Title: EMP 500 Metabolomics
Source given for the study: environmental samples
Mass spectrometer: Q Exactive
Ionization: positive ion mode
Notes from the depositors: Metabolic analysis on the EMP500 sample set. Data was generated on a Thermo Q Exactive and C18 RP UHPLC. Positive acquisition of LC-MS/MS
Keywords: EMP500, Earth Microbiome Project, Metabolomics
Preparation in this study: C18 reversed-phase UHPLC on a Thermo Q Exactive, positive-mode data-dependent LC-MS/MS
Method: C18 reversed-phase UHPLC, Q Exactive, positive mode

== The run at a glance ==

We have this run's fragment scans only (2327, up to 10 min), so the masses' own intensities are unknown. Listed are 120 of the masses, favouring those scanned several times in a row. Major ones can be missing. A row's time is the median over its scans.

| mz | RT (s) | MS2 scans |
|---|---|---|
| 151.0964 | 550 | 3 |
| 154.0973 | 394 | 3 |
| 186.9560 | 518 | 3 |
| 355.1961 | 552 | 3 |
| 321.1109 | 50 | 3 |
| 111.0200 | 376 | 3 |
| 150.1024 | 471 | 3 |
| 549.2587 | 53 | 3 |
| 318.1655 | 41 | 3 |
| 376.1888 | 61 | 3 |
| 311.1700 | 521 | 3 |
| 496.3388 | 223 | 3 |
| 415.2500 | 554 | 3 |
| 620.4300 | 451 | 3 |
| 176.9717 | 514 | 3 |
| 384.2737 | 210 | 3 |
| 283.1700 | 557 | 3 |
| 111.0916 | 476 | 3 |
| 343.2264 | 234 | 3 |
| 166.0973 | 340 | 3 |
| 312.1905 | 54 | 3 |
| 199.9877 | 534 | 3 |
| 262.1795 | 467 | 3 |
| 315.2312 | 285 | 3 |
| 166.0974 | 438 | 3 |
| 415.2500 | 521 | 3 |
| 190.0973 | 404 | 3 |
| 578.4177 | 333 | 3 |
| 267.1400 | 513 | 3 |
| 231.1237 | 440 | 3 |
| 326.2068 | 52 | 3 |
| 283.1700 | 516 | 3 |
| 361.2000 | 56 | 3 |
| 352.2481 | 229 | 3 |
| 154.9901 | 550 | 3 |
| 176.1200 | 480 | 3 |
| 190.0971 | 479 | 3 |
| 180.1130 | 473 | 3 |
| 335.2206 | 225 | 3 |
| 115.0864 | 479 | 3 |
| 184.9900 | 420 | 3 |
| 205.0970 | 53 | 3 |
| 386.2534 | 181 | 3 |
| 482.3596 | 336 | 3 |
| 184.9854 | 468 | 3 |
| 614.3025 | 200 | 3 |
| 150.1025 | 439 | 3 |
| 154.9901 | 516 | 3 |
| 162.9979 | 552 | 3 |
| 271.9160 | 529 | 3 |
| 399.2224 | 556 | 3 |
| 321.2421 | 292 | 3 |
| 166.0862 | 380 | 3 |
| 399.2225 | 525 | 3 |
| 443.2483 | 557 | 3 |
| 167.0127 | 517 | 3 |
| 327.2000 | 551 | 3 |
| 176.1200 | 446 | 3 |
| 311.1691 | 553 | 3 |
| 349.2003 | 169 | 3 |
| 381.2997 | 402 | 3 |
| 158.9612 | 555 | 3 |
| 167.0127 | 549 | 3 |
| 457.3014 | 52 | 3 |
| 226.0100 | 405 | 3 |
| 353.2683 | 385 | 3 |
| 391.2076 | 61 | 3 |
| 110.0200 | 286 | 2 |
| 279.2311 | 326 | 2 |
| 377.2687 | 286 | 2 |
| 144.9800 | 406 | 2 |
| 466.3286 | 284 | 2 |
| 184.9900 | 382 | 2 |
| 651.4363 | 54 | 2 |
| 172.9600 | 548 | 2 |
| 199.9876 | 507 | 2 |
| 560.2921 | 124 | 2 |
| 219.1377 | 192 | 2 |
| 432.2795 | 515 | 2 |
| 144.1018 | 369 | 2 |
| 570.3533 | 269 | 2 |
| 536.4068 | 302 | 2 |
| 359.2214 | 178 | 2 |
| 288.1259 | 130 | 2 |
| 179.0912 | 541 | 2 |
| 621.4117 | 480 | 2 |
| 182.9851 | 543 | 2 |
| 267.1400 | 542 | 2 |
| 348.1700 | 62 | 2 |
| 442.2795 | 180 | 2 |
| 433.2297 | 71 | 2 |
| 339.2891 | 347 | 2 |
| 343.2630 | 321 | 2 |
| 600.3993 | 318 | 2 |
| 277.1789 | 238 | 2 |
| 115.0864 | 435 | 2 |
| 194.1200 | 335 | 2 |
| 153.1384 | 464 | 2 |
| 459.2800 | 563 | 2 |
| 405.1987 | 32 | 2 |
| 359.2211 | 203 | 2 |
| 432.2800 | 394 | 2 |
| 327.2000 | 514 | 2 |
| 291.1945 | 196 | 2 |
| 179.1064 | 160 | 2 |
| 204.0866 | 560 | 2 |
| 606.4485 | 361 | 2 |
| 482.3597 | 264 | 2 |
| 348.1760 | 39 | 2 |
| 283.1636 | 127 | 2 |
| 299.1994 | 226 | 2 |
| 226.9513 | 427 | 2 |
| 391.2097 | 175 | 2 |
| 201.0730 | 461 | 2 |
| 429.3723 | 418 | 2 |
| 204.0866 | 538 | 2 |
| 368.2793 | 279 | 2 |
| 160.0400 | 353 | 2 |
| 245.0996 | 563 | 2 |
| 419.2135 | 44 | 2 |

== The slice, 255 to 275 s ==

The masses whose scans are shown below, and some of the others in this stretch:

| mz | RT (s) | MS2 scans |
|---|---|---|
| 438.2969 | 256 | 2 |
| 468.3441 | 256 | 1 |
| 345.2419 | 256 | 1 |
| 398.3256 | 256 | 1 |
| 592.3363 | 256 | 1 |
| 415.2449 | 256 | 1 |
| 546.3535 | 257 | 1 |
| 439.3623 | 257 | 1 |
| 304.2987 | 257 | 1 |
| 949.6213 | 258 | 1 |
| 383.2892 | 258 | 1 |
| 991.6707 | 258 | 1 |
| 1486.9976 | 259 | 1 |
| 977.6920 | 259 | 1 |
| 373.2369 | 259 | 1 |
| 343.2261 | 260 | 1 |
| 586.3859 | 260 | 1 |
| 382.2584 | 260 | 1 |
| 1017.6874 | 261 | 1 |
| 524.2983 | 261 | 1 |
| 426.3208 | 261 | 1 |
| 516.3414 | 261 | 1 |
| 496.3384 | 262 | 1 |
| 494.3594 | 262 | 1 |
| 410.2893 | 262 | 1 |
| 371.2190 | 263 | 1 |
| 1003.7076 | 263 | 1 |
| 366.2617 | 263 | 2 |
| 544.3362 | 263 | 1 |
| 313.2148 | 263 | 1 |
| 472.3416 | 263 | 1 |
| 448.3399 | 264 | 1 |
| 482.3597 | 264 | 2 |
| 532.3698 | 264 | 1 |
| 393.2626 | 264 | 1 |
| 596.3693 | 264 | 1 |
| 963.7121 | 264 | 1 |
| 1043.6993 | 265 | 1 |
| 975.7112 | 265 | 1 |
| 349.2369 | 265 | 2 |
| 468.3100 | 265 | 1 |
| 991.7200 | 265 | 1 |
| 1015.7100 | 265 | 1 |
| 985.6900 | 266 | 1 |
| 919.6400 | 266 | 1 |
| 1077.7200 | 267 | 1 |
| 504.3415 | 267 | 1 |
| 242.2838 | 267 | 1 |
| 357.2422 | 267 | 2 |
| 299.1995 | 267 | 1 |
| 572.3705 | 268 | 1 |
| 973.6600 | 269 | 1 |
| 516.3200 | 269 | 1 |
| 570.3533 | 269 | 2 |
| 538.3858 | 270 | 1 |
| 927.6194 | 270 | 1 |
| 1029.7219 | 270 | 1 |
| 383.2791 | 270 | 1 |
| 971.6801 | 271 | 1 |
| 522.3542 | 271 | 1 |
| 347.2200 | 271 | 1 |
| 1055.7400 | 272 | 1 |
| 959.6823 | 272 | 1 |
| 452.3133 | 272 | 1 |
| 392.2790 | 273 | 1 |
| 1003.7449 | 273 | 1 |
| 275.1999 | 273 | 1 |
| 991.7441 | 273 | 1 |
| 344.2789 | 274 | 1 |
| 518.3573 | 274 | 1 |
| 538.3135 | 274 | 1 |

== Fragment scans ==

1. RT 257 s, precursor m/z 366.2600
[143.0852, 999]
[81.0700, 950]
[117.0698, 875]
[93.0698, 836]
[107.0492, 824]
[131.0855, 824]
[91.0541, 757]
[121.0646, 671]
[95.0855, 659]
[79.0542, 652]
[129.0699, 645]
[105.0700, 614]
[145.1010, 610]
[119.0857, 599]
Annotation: Composition C19H37NNaO4+; not identified further. Another ion of the same compound would help confirm this. (p = 0.95).
Fragment ions: 79.0542: C6H7+; 81.0700: C6H9+; 91.0541: C7H7+; 93.0698: C7H9+; 95.0855: C7H11+; 105.0700: C8H9+; 107.0492: C7H7O+; 117.0698: C9H9+; 119.0857: C9H11+; 121.0646: C8H9O+; 129.0699: C10H9+; 131.0855: C10H11+; 143.0852: C11H11+; 145.1010: C11H13+

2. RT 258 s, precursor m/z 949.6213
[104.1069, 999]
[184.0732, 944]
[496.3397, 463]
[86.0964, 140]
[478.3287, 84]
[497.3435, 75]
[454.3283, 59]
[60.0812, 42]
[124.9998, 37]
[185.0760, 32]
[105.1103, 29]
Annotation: Low-mass fragments fit 104.1069 C5H14NO+, 86.0964 C5H12N+. Formula: undetermined. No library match.

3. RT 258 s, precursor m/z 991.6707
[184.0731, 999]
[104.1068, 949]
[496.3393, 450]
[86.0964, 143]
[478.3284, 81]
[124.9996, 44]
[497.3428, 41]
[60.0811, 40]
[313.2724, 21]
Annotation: Composition C48H101N2O14P2+; not identified further. (p = 0.98). Class: Glycerophospholipids.
Fragment ions: 86.0964: C5H12N+; 104.1068: C5H14NO+; 124.9996: C2H6O4P+; 184.0731: C5H15NO4P+; 478.3284: C24H49NO6P+

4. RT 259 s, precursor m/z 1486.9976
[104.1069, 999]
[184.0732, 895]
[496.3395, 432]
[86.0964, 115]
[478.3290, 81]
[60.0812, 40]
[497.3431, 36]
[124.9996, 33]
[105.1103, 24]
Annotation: Low-mass fragments fit 104.1069 C5H14NO+, 86.0964 C5H12N+. Formula: undetermined. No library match.

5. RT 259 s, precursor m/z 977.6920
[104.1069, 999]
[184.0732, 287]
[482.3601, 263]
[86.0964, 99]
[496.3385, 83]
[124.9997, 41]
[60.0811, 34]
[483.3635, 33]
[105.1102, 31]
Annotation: Low-mass fragments fit 104.1069 C5H14NO+, 86.0964 C5H12N+. Formula: undetermined. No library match.

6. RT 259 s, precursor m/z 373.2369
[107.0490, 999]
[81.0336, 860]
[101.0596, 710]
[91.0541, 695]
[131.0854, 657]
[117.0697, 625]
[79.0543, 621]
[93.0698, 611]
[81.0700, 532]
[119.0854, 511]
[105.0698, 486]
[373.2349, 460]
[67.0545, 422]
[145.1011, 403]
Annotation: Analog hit: 5-[2-(furan-3-yl)ethyl]-8-hydroxy-5,6,8a-trimethyl-3,4,4a,6,7,8-hexahydronaphthalene-1-carboxylic acid | CC1CC(O)C2(C)C(C(=O)O)=CCCC2C1(C)CCc1ccoc1 | [M+H-H2O]+ | delta +58.0419 | +C3H6O. That gives C23H33O4+. The scaffold is a hypothesis.
Fragment ions: 67.0545: C5H7+; 79.0543: C6H7+; 81.0336: C5H5O+; 81.0700: C6H9+; 91.0541: C7H7+; 93.0698: C7H9+; 101.0596: C5H9O2+; 105.0698: C8H9+; 107.0490: C7H7O+; 117.0697: C9H9+; 119.0854: C9H11+; 131.0854: C10H11+; 145.1011: C11H13+; 373.2349: C23H33O4+ (precursor)

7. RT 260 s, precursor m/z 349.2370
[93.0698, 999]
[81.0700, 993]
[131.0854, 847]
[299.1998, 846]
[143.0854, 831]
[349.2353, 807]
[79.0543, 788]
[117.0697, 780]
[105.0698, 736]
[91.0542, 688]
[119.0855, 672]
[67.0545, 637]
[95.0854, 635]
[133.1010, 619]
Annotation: Composition C21H33O4+; not identified further. (p = 1.00).
Fragment ions: 67.0545: C5H7+; 79.0543: C6H7+; 81.0700: C6H9+; 91.0542: C7H7+; 93.0698: C7H9+; 95.0854: C7H11+; 105.0698: C8H9+; 117.0697: C9H9+; 119.0855: C9H11+; 131.0854: C10H11+; 133.1010: C10H13+; 143.0854: C11H11+; 299.1998: C20H27O2+; 349.2353: C21H33O4+ (precursor)

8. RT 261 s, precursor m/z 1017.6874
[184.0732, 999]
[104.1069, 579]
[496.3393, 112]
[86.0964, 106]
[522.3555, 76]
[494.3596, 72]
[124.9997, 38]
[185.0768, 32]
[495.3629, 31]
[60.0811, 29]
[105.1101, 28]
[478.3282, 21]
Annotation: Low-mass fragments fit 104.1069 C5H14NO+, 86.0964 C5H12N+. Formula: undetermined. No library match.

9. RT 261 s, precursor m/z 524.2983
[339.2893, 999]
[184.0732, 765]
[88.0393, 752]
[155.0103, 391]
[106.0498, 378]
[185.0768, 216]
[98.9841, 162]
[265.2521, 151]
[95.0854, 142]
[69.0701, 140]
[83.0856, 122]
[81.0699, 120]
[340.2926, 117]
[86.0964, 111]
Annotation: [M+H]+ of LPS 18:1, C24H46NO9P. (p = 0.91).
Fragment ions: 69.0701: C5H9+; 81.0699: C6H9+; 83.0856: C6H11+; 86.0964: C5H12N+; 88.0393: C3H6NO2+; 95.0854: C7H11+; 98.9841: H4O4P+; 106.0498: C3H8NO3+; 155.0103: C3H8O5P+; 184.0732: C5H15NO4P+; 265.2521: C18H33O+; 339.2893: C21H39O3+ (loss of C3H8NO6P)

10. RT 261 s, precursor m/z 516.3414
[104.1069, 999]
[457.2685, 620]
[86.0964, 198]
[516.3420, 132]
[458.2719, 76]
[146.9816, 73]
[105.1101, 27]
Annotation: Likely formula C25H52NO6P ([M+Na]+, ion C25H52NNaO6P+). (p = 0.98). Class: Glycerophospholipids.
Fragment ions: 86.0964: C5H12N+; 104.1069: C5H14NO+; 146.9816: C2H5NaO4P+; 457.2685: C22H43NaO6P+ (loss of C3H9N); 516.3420: C25H52NNaO6P+ (precursor)

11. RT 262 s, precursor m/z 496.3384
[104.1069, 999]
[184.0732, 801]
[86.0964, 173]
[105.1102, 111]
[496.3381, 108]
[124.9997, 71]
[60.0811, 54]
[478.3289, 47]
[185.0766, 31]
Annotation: lysophosphatidylcholine; LPC 16:0; C24H50NO7P; [M+H]+. Branching and the place of the chain on the backbone are not determined.
Fragment ions: 60.0811: C3H10N+; 86.0964: C5H12N+; 104.1069: C5H14NO+; 124.9997: C2H6O4P+; 184.0732: C5H15NO4P+; 478.3289: C24H49NO6P+ (loss of H2O); 496.3381: C24H51NO7P+ (precursor)

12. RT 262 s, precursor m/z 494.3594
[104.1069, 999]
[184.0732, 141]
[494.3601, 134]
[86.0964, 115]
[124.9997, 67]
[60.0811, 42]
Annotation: Comes out with scan 10, and together they fit one molecule, C25H52NO6P, as [M+Na]+ there and [M+H]+ here. [M+H]+ of LPC O-17:1, C25H52NO6P. (p = 0.92).
Fragment ions: 60.0811: C3H10N+; 86.0964: C5H12N+; 104.1069: C5H14NO+; 124.9997: C2H6O4P+; 184.0732: C5H15NO4P+; 494.3601: C25H53NO6P+ (precursor)

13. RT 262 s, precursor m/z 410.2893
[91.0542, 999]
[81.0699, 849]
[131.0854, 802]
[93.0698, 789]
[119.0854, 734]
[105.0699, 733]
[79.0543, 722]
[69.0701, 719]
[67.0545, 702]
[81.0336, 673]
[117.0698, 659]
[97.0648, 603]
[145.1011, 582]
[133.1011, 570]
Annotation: Likely formula C23H36O5 ([M+NH4]+, ion C23H40NO5+). (p = 0.93).
Fragment ions: 67.0545: C5H7+; 69.0701: C5H9+; 79.0543: C6H7+; 81.0336: C5H5O+; 81.0699: C6H9+; 91.0542: C7H7+; 93.0698: C7H9+; 97.0648: C6H9O+; 105.0699: C8H9+; 117.0698: C9H9+; 119.0854: C9H11+; 131.0854: C10H11+; 133.1011: C10H13+; 145.1011: C11H13+

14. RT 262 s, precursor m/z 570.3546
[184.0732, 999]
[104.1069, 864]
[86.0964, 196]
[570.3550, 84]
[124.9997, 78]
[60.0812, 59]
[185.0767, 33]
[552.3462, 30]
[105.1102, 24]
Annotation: Level 3: LPC 22:5 | C30H52NO7P | [M+H]+.
Fragment ions: 60.0812: C3H10N+; 86.0964: C5H12N+; 104.1069: C5H14NO+; 124.9997: C2H6O4P+; 184.0732: C5H15NO4P+; 570.3550: C30H53NO7P+ (precursor)

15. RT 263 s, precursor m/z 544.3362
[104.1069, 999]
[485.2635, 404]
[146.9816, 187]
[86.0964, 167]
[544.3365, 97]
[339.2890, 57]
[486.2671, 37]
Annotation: Lipid LPC 18:1 (C26H52NO7P, [M+Na]+), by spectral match. Compound class: lysophosphatidylcholine.
Fragment ions: 86.0964: C5H12N+; 104.1069: C5H14NO+; 146.9816: C2H5NaO4P+; 339.2890: C21H39O3+; 485.2635: C23H43NaO7P+ (loss of C3H9N); 544.3365: C26H52NNaO7P+ (precursor)

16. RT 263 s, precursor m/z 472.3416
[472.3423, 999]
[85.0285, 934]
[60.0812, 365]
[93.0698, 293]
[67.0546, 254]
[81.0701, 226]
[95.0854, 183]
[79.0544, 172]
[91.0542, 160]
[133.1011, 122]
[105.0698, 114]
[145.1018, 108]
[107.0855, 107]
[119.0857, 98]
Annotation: Composition C29H46NO4+; not identified further. (p = 1.00). Class: Fatty Acyls.
Fragment ions: 60.0812: C3H10N+; 67.0546: C5H7+; 79.0544: C6H7+; 81.0701: C6H9+; 85.0285: C4H5O2+; 91.0542: C7H7+; 93.0698: C7H9+; 95.0854: C7H11+; 105.0698: C8H9+; 107.0855: C8H11+; 119.0857: C9H11+; 133.1011: C10H13+; 145.1018: C11H13+; 472.3423: C29H46NO4+ (precursor)

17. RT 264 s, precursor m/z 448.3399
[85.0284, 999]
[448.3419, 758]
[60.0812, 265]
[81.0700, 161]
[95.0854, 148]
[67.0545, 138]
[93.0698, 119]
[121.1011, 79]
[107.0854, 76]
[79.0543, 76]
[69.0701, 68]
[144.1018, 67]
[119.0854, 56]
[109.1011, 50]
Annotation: [M+H]+ of CAR 20:4, C27H45NO4; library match, given at the level the spectrum supports. (acylcarnitine).
Fragment ions: 60.0812: C3H10N+; 67.0545: C5H7+; 69.0701: C5H9+; 79.0543: C6H7+; 81.0700: C6H9+; 85.0284: C4H5O2+; 93.0698: C7H9+; 95.0854: C7H11+; 107.0854: C8H11+; 109.1011: C8H13+; 119.0854: C9H11+; 121.1011: C9H13+; 144.1018: C7H14NO2+; 448.3419: C27H46NO4+ (precursor)

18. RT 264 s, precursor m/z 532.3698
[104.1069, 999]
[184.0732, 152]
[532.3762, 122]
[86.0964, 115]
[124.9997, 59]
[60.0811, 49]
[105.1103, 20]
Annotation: Low-mass fragments fit 104.1069 C5H14NO+, 86.0964 C5H12N+. Formula: undetermined. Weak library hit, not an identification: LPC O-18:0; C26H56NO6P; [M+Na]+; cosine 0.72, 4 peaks.

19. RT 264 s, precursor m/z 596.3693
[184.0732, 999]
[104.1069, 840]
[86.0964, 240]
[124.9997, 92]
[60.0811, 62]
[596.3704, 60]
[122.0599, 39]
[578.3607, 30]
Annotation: lysophosphatidylcholine; LPC 24:6; C32H54NO7P; [M+H]+.
Fragment ions: 60.0811: C3H10N+; 86.0964: C5H12N+; 104.1069: C5H14NO+; 124.9997: C2H6O4P+; 184.0732: C5H15NO4P+; 596.3704: C32H55NO7P+ (precursor)

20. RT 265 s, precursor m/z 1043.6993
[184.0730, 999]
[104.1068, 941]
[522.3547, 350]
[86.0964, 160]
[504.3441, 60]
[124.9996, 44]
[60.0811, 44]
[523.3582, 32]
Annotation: Elutes with scan 15, and together they fit one molecule, C26H52NO7P, as [M+Na]+ there and [2M+H]+ here. The ion is then C52H105N2O14P2+.
Fragment ions: 60.0811: C3H10N+; 86.0964: C5H12N+; 104.1068: C5H14NO+; 124.9996: C2H6O4P+; 184.0730: C5H15NO4P+

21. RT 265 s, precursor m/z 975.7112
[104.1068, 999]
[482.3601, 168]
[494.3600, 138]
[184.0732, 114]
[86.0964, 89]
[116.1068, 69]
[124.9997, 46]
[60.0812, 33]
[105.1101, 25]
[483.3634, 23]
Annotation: Low-mass fragments fit 104.1068 C5H14NO+, 86.0964 C5H12N+. Formula: undetermined. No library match.

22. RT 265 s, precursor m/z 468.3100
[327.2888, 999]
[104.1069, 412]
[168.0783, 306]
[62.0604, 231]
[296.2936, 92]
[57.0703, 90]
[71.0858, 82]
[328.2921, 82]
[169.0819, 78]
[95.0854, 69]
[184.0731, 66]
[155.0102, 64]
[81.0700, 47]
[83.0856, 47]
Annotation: Composition C22H47NO7P+; not identified further. (p = 1.00). Class: Glycerophospholipids.
Fragment ions: 57.0703: C4H9+; 62.0604: C2H8NO+; 71.0858: C5H11+; 81.0700: C6H9+; 83.0856: C6H11+; 95.0854: C7H11+; 104.1069: C5H14NO+; 155.0102: C3H8O5P+; 168.0783: C5H15NO3P+; 184.0731: C5H15NO4P+; 296.2936: C19H38NO+ (loss of C3H9O6P); 327.2888: C20H39O3+ (loss of C2H8NO4P)

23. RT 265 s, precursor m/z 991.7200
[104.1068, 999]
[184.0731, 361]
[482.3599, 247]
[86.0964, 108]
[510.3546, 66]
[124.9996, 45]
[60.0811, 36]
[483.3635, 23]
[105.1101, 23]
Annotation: Low-mass fragments fit 104.1068 C5H14NO+, 86.0964 C5H12N+. Formula: undetermined. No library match.

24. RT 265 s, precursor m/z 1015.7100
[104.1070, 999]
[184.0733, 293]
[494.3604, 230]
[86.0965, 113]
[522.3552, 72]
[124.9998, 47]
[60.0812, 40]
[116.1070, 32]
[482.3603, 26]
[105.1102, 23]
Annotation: Low-mass fragments fit 104.1070 C5H14NO+, 86.0965 C5H12N+. Formula: undetermined. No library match.

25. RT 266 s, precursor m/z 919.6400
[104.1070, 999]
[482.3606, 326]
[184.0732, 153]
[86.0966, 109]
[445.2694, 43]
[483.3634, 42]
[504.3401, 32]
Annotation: Low-mass fragments fit 104.1070 C5H14NO+, 86.0966 C5H12N+. Formula: undetermined. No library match.

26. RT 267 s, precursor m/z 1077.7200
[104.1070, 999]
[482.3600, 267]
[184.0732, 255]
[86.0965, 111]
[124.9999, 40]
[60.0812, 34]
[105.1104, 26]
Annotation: Low-mass fragments fit 104.1070 C5H14NO+, 86.0965 C5H12N+. Formula: undetermined. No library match.

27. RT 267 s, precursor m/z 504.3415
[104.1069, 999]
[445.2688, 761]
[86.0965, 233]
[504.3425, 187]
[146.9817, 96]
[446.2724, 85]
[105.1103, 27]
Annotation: Composition C24H52NNaO6P+; not identified further. (p = 1.00). Class: Glycerophospholipids.
Fragment ions: 86.0965: C5H12N+; 104.1069: C5H14NO+; 146.9817: C2H5NaO4P+; 445.2688: C21H43NaO6P+ (loss of C3H9N); 504.3425: C24H52NNaO6P+ (precursor)

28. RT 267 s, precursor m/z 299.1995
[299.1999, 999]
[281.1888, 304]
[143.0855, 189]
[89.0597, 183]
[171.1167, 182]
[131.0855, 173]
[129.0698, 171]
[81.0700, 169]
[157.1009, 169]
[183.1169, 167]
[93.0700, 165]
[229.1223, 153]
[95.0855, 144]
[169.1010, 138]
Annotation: Composition C20H27O2+; not identified further. (p = 1.00).
Fragment ions: 81.0700: C6H9+; 93.0700: C7H9+; 95.0855: C7H11+; 129.0698: C10H9+ (loss of C10H18O2); 131.0855: C10H11+ (loss of C10H16O2); 143.0855: C11H11+ (loss of C9H16O2); 157.1009: C12H13+ (loss of C8H14O2); 169.1010: C13H13+ (loss of C7H14O2); 171.1167: C13H15+ (loss of C7H12O2); 183.1169: C14H15+ (loss of C6H12O2); 229.1223: C15H17O2+ (loss of C5H10); 281.1888: C20H25O+ (loss of H2O); 299.1999: C20H27O2+ (precursor)

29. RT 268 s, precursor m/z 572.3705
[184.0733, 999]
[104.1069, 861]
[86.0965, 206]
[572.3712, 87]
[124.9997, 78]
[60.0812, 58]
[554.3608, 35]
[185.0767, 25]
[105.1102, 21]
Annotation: [M+H]+ of LPC 22:4, C30H54NO7P (rule-based lipid annotation).
Fragment ions: 60.0812: C3H10N+; 86.0965: C5H12N+; 104.1069: C5H14NO+; 124.9997: C2H6O4P+; 184.0733: C5H15NO4P+; 572.3712: C30H55NO7P+ (precursor)

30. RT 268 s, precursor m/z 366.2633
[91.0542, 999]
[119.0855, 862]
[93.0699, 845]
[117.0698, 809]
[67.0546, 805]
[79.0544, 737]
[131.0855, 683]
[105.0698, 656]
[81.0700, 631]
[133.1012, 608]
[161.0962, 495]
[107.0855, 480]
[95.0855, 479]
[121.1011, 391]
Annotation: Likely formula C21H32O4 ([M+NH4]+, ion C21H36NO4+). (p = 0.98).
Fragment ions: 67.0546: C5H7+; 79.0544: C6H7+; 81.0700: C6H9+; 91.0542: C7H7+; 93.0699: C7H9+; 95.0855: C7H11+; 105.0698: C8H9+; 107.0855: C8H11+; 117.0698: C9H9+; 119.0855: C9H11+; 121.1011: C9H13+; 131.0855: C10H11+; 133.1012: C10H13+; 161.0962: C11H13O+

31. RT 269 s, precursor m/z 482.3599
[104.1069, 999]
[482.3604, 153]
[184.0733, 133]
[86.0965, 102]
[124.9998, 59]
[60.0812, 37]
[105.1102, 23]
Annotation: [M+H]+ of LPC O-16:0, C24H52NO6P; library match, given at the level the spectrum supports. Belongs to ether lysophosphatidylcholine.
Fragment ions: 60.0812: C3H10N+; 86.0965: C5H12N+; 104.1069: C5H14NO+; 124.9998: C2H6O4P+; 184.0733: C5H15NO4P+; 482.3604: C24H53NO6P+ (precursor)

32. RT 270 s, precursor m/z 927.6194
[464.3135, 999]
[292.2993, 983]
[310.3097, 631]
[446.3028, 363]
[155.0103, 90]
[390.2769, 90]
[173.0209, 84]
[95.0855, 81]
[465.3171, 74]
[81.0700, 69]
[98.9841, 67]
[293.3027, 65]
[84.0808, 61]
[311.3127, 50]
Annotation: Tentative composition C46H93N2O12P2+. (p = 0.53).
Fragment ions: 81.0700: C6H9+; 84.0808: C5H10N+; 95.0855: C7H11+; 98.9841: H4O4P+; 155.0103: C3H8O5P+; 173.0209: C3H10O6P+; 292.2993: C20H38N+; 310.3097: C20H40NO+

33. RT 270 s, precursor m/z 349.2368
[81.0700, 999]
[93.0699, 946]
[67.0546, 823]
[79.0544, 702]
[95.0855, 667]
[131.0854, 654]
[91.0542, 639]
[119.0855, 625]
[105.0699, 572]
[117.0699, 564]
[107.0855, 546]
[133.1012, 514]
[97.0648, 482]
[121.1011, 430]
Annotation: Composition C21H33O4+; not identified further. (p = 1.00).
Fragment ions: 67.0546: C5H7+; 79.0544: C6H7+; 81.0700: C6H9+; 91.0542: C7H7+; 93.0699: C7H9+; 95.0855: C7H11+; 97.0648: C6H9O+; 105.0699: C8H9+; 107.0855: C8H11+; 117.0699: C9H9+; 119.0855: C9H11+; 121.1011: C9H13+; 131.0854: C10H11+; 133.1012: C10H13+

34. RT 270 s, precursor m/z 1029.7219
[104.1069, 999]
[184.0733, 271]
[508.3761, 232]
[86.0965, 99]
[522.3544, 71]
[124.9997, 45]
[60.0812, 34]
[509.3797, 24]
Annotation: Low-mass fragments fit 104.1069 C5H14NO+, 86.0965 C5H12N+. Formula: undetermined. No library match.

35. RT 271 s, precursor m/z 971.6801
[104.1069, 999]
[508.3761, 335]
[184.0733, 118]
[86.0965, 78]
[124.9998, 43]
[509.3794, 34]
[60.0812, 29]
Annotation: Low-mass fragments fit 104.1069 C5H14NO+, 86.0965 C5H12N+. Formula: undetermined. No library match.

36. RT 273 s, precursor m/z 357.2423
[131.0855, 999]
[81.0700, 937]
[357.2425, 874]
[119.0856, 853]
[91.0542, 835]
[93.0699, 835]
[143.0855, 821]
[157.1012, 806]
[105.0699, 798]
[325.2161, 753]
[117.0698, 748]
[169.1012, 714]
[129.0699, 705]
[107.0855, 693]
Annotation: Composition C23H33O3+; not identified further. (p = 1.00).
Fragment ions: 81.0700: C6H9+; 91.0542: C7H7+; 93.0699: C7H9+; 105.0699: C8H9+; 107.0855: C8H11+; 117.0698: C9H9+; 119.0856: C9H11+; 129.0699: C10H9+; 131.0855: C10H11+; 143.0855: C11H11+; 157.1012: C12H13+; 169.1012: C13H13+ (loss of C10H20O3); 325.2161: C22H29O2+ (loss of CH4O); 357.2425: C23H33O3+ (precursor)

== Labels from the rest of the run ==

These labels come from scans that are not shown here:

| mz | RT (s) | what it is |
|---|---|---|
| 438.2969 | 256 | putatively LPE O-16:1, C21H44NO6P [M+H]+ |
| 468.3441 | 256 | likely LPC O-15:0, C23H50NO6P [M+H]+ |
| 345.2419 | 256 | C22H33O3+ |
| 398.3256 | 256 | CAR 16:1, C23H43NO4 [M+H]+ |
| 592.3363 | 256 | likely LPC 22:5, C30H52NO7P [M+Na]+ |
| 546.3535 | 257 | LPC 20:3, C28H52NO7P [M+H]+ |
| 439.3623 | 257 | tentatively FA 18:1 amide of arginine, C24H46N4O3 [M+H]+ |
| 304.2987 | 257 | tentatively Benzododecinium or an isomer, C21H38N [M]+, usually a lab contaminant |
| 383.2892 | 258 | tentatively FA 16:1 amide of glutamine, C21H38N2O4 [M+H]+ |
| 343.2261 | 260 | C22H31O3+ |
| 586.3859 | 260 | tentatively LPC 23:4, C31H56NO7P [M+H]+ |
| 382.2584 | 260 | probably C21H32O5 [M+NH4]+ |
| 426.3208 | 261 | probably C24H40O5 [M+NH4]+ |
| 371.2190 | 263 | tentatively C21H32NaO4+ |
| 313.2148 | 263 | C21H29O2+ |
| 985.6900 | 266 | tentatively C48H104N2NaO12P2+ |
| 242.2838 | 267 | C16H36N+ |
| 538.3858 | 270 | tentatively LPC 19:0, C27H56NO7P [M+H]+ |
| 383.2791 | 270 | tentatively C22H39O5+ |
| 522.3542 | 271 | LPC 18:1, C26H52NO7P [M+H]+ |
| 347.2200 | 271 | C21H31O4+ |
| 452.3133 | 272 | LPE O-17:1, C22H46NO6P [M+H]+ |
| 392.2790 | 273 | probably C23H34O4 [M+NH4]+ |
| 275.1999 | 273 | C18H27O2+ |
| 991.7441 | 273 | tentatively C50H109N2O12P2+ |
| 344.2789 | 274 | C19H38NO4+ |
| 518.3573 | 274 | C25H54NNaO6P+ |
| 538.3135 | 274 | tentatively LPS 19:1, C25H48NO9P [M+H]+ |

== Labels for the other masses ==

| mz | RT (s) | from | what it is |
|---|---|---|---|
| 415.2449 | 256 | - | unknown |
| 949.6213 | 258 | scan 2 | unknown |
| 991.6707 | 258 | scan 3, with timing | probably [2M+H]+ of the molecule that gives 496.3384 (LPC 16:0) |
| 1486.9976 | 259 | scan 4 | unknown |
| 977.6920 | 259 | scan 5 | unknown |
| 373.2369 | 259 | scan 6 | C23H33O4+ |
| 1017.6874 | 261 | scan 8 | unknown |
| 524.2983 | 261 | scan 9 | LPS 18:1, C24H46NO9P [M+H]+ |
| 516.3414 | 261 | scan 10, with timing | probably [M+Na]+ of the molecule that gives 494.3594 (LPC O-17:1) |
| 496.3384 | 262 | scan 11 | LPC 16:0, C24H50NO7P [M+H]+ |
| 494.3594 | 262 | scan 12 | LPC O-17:1, C25H52NO6P [M+H]+ |
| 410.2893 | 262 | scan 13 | probably C23H36O5 [M+NH4]+ |
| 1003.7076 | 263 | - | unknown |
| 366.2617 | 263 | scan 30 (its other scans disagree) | probably C21H32O4 [M+NH4]+ |
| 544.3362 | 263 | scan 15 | putatively LPC 18:1, C26H52NO7P [M+Na]+ |
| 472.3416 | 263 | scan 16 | C29H46NO4+ |
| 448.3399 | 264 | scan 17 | putatively CAR 20:4, C27H45NO4 [M+H]+ |
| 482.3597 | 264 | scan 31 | putatively LPC O-16:0, C24H52NO6P [M+H]+ |
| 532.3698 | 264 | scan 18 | unknown |
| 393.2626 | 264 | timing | probably [M+H]+ of the molecule that gives 410.2893 (C23H36O5) |
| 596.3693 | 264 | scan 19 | LPC 24:6, C32H54NO7P [M+H]+ |
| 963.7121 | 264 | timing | probably [2M+H]+ of the molecule that gives 482.3597 (putatively LPC O-16:0) |
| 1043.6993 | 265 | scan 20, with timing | probably [2M+H]+ of the molecule that gives 544.3362 (putatively LPC 18:1) |
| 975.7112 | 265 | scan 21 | unknown |
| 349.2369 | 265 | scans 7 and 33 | C21H33O4+ |
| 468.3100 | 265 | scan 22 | C22H47NO7P+ |
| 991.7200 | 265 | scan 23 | unknown |
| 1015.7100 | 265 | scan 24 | unknown |
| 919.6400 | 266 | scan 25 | unknown |
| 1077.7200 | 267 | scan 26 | unknown |
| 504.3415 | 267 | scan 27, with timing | probably [M+Na]+ of the molecule that gives 482.3597 (putatively LPC O-16:0) |
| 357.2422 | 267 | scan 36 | C23H33O3+ |
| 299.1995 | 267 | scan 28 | C20H27O2+ |
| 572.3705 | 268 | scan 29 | LPC 22:4, C30H54NO7P [M+H]+ |
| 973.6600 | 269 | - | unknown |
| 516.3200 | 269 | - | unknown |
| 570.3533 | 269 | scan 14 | LPC 22:5, C30H52NO7P [M+H]+ |
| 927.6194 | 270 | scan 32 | tentatively C46H93N2O12P2+ |
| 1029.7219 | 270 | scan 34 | unknown |
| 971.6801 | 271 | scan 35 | unknown |
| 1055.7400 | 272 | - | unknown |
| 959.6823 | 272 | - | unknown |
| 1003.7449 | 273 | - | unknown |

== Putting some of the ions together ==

- At 262 s, 2 masses probably come from one molecule, LPC 16:0 (C24H50NO7P): 496.3384 [M+H]+ and 991.6707 [2M+H]+.
- At 262 s, 2 masses probably come from one molecule, LPC O-17:1 (C25H52NO6P): 494.3594 [M+H]+ and 516.3414 [M+Na]+.
- At 262 s, 2 masses probably come from one molecule, C23H36O5: 410.2893 [M+NH4]+ and 393.2626 [M+H]+.
- At 263 s, 2 masses probably come from one molecule, putatively LPC 18:1 (C26H52NO7P): 544.3362 [M+Na]+ and 1043.6993 [2M+H]+.
- At 264 s, 3 masses probably come from one molecule, putatively LPC O-16:0 (C24H52NO6P): 482.3597 [M+H]+, 504.3415 [M+Na]+ and 963.7121 [2M+H]+.